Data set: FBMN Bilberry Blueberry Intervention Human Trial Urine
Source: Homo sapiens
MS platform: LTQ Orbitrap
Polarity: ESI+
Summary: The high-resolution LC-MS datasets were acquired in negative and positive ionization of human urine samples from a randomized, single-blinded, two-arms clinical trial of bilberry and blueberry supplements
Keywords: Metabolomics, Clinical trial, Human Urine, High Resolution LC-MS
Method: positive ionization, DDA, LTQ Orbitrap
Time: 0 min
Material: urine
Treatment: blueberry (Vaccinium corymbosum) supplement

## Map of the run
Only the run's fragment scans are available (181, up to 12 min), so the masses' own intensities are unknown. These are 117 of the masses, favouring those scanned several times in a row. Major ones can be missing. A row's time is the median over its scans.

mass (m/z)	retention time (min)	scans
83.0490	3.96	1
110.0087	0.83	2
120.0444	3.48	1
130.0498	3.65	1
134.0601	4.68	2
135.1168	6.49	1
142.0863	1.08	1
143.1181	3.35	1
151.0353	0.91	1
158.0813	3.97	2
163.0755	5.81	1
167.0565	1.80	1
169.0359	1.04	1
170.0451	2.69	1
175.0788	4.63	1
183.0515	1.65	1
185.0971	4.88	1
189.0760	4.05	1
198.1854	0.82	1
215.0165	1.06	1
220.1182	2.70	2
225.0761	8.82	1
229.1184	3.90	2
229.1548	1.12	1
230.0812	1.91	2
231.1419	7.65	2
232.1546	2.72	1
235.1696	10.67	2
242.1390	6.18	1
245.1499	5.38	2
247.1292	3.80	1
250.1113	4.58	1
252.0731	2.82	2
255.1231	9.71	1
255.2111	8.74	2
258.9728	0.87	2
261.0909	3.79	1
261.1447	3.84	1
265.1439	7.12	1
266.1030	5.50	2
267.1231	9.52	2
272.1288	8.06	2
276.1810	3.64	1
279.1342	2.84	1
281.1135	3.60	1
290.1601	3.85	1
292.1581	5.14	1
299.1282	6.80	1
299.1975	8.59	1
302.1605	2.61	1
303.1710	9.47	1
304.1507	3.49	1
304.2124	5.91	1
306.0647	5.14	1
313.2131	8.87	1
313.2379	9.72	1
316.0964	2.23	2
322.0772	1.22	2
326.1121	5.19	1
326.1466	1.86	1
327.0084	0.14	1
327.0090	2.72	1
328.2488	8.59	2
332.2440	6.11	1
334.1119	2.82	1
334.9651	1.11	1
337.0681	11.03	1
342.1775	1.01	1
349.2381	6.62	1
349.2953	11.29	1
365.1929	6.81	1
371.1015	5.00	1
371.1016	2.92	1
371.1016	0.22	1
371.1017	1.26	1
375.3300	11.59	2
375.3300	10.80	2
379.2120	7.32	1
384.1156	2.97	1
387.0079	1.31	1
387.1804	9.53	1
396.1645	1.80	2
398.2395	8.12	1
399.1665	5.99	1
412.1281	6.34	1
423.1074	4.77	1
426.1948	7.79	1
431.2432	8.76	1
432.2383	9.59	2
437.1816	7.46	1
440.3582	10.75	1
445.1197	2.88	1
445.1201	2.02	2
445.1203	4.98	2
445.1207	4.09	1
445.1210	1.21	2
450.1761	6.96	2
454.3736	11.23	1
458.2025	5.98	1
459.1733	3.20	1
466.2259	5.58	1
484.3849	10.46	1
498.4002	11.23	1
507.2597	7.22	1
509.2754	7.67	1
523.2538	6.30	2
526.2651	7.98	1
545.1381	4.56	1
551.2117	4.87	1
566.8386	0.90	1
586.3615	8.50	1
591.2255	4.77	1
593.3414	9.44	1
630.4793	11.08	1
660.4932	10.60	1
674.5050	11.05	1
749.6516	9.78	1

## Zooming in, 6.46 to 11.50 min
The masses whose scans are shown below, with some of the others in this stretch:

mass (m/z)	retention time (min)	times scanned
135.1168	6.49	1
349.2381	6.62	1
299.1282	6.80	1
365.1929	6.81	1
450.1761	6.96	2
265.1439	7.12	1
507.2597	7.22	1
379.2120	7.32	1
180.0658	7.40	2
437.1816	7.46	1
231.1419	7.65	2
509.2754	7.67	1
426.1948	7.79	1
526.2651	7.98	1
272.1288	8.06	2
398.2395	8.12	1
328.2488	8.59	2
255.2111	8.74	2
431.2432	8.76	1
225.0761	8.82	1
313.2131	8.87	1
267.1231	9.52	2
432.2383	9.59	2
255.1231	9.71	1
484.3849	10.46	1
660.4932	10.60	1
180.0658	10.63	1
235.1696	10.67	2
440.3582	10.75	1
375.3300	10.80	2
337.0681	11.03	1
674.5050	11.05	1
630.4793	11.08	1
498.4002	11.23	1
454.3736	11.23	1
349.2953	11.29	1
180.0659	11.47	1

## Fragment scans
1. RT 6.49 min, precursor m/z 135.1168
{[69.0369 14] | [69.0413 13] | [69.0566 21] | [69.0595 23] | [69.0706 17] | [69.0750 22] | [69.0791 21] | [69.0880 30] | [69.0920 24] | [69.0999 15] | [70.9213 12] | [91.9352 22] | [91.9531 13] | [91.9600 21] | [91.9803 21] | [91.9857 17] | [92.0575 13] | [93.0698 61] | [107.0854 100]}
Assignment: The ion is C10H15+. Some main peaks are unassigned, so the spectrum may be mixed.

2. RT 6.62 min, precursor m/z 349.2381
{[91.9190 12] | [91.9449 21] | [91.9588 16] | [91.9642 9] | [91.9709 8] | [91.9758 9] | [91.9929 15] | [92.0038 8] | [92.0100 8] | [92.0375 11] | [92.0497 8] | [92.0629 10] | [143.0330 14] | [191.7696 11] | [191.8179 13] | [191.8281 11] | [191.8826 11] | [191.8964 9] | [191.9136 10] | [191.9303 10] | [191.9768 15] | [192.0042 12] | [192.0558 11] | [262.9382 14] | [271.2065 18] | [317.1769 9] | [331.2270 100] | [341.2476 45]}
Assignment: Ion formula probably C21H33O4+. This scan alone may not settle the call. Some main peaks are unassigned, so the spectrum may be mixed.

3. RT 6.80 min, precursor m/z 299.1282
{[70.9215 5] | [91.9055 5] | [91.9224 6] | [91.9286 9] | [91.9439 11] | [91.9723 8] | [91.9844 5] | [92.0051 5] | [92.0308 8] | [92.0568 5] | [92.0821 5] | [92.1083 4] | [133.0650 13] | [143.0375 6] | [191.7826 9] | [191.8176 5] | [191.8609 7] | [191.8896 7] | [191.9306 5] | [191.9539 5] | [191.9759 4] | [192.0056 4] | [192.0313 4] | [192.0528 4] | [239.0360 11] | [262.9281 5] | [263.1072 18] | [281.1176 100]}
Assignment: Ion formula probably C18H19O4+. Estimated probability 0.86.
Assigned peaks: 281.1176 = C18H17O3+ loss of H2O; 133.0650 = C9H9O+

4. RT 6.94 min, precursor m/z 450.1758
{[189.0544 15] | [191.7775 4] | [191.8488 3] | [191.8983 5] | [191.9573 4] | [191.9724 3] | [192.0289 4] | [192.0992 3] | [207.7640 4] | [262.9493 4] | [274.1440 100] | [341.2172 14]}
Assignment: Ion formula probably C22H28NO9+. Estimated probability 0.79.
Assigned peaks: 274.1440 = C16H20NO3+; 189.0544 = C11H9O3+

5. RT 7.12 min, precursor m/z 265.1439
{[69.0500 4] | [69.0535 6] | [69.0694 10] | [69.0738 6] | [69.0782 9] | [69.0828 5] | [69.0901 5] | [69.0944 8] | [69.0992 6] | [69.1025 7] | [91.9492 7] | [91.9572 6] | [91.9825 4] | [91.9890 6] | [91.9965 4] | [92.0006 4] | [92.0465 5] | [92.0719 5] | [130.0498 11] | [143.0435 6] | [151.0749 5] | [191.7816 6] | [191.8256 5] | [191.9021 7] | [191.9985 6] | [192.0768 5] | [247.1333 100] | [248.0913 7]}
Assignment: Tentatively Gamma-CEHC, Cc1c(O)cc2c(c1C)OC(C)(CCC(=O)O)CC2 (C15H20O4, [M+H]+). Estimated probability 0.54.
Structure candidates for C15H20O4 [M+H]+, most likely first: Gamma-CEHC, Cc1c(O)cc2c(c1C)OC(C)(CCC(=O)O)CC2 0.54; other 0.46
Assigned peaks: 247.1333 = C15H19O3+ loss of H2O; 151.0749 = C9H11O2+; 69.0694 = C5H9+

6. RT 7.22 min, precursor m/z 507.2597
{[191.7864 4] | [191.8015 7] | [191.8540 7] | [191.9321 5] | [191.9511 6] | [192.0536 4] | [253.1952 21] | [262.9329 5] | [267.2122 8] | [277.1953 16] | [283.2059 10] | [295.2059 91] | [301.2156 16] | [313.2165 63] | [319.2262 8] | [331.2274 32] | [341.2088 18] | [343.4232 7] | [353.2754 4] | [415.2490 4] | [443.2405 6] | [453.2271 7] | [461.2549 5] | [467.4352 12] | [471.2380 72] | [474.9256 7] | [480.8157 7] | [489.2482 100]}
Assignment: Ion formula probably C27H39O9+. Estimated probability 0.67.
Assigned peaks: 489.2482 = C27H37O8+ loss of H2O; 471.2380 = C27H35O7+ loss of 2 H2O; 453.2271 = C27H33O6+ loss of 3 H2O; 443.2405 = C26H35O6+ loss of CH2O2 + H2O; 319.2262 = C20H31O3+; 313.2165 = C21H29O2+; 301.2156 = C20H29O2+; 295.2059 = C21H27O+; 283.2059 = C20H27O+; 277.1953 = C21H25+; 253.1952 = C19H25+

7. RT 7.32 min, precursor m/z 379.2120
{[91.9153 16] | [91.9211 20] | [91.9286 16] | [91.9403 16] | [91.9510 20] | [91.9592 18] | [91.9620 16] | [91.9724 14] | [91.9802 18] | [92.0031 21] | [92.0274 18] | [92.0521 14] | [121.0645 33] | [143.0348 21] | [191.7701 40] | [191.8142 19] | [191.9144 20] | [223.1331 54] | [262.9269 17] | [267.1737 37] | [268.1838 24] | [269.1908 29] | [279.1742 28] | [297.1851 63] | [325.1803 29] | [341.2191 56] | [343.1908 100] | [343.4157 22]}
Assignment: Tentatively 6-beta-Hydroxycortisol, CC12CCC(=O)C=C1C(O)CC1C2C(O)CC2(C)C1CCC2(O)C(=O)CO (C21H30O6, [M+H]+).

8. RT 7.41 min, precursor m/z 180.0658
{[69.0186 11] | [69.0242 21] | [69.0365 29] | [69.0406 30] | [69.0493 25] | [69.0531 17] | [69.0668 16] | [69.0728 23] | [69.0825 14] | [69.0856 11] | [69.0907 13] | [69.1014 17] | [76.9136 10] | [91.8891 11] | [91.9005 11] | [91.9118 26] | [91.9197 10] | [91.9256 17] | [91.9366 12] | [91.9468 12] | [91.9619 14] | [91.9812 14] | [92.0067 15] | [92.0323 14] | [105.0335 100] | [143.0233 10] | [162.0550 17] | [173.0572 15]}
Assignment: Tentatively Hippuric acid, O=C(O)CNC(=O)c1ccccc1 or a related isomer (C9H9NO3, [M+H]+). Some main peaks are unassigned, so the spectrum may be mixed.

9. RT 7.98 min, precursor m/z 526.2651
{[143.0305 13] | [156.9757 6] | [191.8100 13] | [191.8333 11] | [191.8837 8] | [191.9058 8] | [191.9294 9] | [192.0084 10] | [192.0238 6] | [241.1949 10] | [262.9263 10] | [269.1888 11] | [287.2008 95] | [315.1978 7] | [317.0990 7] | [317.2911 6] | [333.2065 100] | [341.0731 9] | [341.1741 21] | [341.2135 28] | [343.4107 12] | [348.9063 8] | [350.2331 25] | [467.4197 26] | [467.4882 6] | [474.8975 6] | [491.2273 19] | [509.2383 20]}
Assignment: Precursor loses NH3 to 509.2383, H2O + NH3 to 491.2273, C6H8O6 to 350.2331. Formula: undetermined. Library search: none.

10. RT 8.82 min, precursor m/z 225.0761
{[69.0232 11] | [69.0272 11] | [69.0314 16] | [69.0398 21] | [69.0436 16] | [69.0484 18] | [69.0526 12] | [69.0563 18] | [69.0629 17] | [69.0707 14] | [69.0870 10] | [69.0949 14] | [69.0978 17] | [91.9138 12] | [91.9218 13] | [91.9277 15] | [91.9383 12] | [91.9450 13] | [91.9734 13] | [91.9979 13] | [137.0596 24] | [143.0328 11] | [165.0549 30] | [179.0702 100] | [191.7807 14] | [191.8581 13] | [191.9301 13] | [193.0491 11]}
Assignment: Ion formula probably C11H13O5+. Some main peaks are unassigned, so the spectrum may be mixed.

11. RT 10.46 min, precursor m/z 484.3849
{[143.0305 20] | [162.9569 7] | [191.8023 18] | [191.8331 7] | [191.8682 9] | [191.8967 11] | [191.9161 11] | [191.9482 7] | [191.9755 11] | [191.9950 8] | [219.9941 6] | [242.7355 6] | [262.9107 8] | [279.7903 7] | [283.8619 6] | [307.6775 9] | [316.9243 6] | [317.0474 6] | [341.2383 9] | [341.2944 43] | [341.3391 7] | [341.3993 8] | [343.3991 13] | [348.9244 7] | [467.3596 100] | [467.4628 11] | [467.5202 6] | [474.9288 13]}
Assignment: Formula: undetermined. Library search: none.

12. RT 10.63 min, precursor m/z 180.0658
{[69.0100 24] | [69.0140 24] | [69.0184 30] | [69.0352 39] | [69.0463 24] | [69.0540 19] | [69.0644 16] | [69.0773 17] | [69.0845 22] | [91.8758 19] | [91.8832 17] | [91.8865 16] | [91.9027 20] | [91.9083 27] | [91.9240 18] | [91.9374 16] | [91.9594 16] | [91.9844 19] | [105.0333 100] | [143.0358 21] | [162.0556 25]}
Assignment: Ion formula probably C9H10NO3+. This scan alone may not settle the call. Some main peaks are unassigned, so the spectrum may be mixed.

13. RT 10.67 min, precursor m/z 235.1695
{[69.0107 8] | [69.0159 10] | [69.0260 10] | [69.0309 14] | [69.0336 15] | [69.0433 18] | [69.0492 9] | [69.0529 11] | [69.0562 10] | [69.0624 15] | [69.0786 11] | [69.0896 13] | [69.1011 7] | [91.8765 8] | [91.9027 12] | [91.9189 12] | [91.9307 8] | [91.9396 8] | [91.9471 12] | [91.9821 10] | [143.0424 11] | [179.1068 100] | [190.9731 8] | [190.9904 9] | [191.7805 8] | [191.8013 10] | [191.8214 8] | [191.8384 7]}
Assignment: The ion is C15H23O2+. This scan alone may not settle the call. Some main peaks are unassigned, so the spectrum may be mixed.

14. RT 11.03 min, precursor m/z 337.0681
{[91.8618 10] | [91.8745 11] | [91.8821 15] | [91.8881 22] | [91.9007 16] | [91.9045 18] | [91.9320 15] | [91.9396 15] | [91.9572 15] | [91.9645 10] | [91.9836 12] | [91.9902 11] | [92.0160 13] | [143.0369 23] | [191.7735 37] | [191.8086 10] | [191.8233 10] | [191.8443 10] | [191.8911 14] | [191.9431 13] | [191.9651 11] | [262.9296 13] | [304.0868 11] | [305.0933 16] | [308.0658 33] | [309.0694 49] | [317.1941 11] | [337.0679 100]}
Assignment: Ion formula probably C17H14NaO6+. Some main peaks are unassigned, so the spectrum may be mixed.

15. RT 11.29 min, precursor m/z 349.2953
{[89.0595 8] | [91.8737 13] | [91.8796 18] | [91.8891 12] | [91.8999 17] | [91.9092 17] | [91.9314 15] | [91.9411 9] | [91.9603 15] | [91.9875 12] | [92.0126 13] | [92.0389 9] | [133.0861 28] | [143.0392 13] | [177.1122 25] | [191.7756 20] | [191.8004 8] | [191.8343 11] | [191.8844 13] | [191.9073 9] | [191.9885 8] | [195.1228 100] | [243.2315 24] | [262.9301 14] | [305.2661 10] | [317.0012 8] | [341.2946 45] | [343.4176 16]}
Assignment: The ion is C19H41O5+. This scan alone may not settle the call. Some main peaks are unassigned, so the spectrum may be mixed.

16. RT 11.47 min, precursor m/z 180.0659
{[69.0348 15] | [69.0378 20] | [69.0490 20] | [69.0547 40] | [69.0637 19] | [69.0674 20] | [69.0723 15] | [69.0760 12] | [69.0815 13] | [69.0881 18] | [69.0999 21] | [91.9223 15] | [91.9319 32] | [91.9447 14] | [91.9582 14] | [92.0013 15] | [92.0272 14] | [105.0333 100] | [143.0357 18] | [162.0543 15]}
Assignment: Tentatively Hippuric acid, O=C(O)CNC(=O)c1ccccc1 or a related isomer (C9H9NO3, [M+H]+). Some main peaks are unassigned, so the spectrum may be mixed.

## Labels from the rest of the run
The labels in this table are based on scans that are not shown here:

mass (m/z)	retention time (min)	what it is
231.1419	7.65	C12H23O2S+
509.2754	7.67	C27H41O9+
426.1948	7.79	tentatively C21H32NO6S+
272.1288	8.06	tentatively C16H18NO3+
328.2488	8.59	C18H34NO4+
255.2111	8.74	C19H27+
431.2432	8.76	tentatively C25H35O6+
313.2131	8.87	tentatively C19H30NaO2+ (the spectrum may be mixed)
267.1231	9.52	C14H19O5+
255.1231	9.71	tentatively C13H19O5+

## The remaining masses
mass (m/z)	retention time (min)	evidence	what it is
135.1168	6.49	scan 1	probably C10H15+ (the spectrum may be mixed)
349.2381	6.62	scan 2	tentatively C21H33O4+ (the spectrum may be mixed)
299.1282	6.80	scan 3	tentatively C18H19O4+
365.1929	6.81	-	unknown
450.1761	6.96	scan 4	tentatively C22H28NO9+
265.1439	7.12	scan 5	tentatively Gamma-CEHC, C15H20O4 [M+H]+
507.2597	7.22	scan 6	tentatively C27H39O9+
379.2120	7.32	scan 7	tentatively 6-beta-Hydroxycortisol, C21H30O6 [M+H]+
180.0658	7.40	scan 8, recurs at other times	tentatively Hippuric acid or an isomer, C9H9NO3 [M+H]+ (the spectrum may be mixed) (perhaps background, or a peak's tail)
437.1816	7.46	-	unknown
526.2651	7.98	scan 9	unknown
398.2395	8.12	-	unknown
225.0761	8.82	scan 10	tentatively C11H13O5+ (the spectrum may be mixed)
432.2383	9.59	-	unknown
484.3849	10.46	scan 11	unknown
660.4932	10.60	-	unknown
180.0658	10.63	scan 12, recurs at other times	tentatively C9H10NO3+ (the spectrum may be mixed) (perhaps background, or a peak's tail)
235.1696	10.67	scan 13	probably C15H23O2+ (the spectrum may be mixed)
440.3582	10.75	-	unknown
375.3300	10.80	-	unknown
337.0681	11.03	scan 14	tentatively C17H14NaO6+ (the spectrum may be mixed)
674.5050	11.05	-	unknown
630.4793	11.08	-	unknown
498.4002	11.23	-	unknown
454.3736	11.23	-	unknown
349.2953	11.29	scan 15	probably C19H41O5+ (the spectrum may be mixed)
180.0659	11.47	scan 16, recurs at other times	tentatively Hippuric acid or an isomer, C9H9NO3 [M+H]+ (the spectrum may be mixed) (perhaps background, or a peak's tail)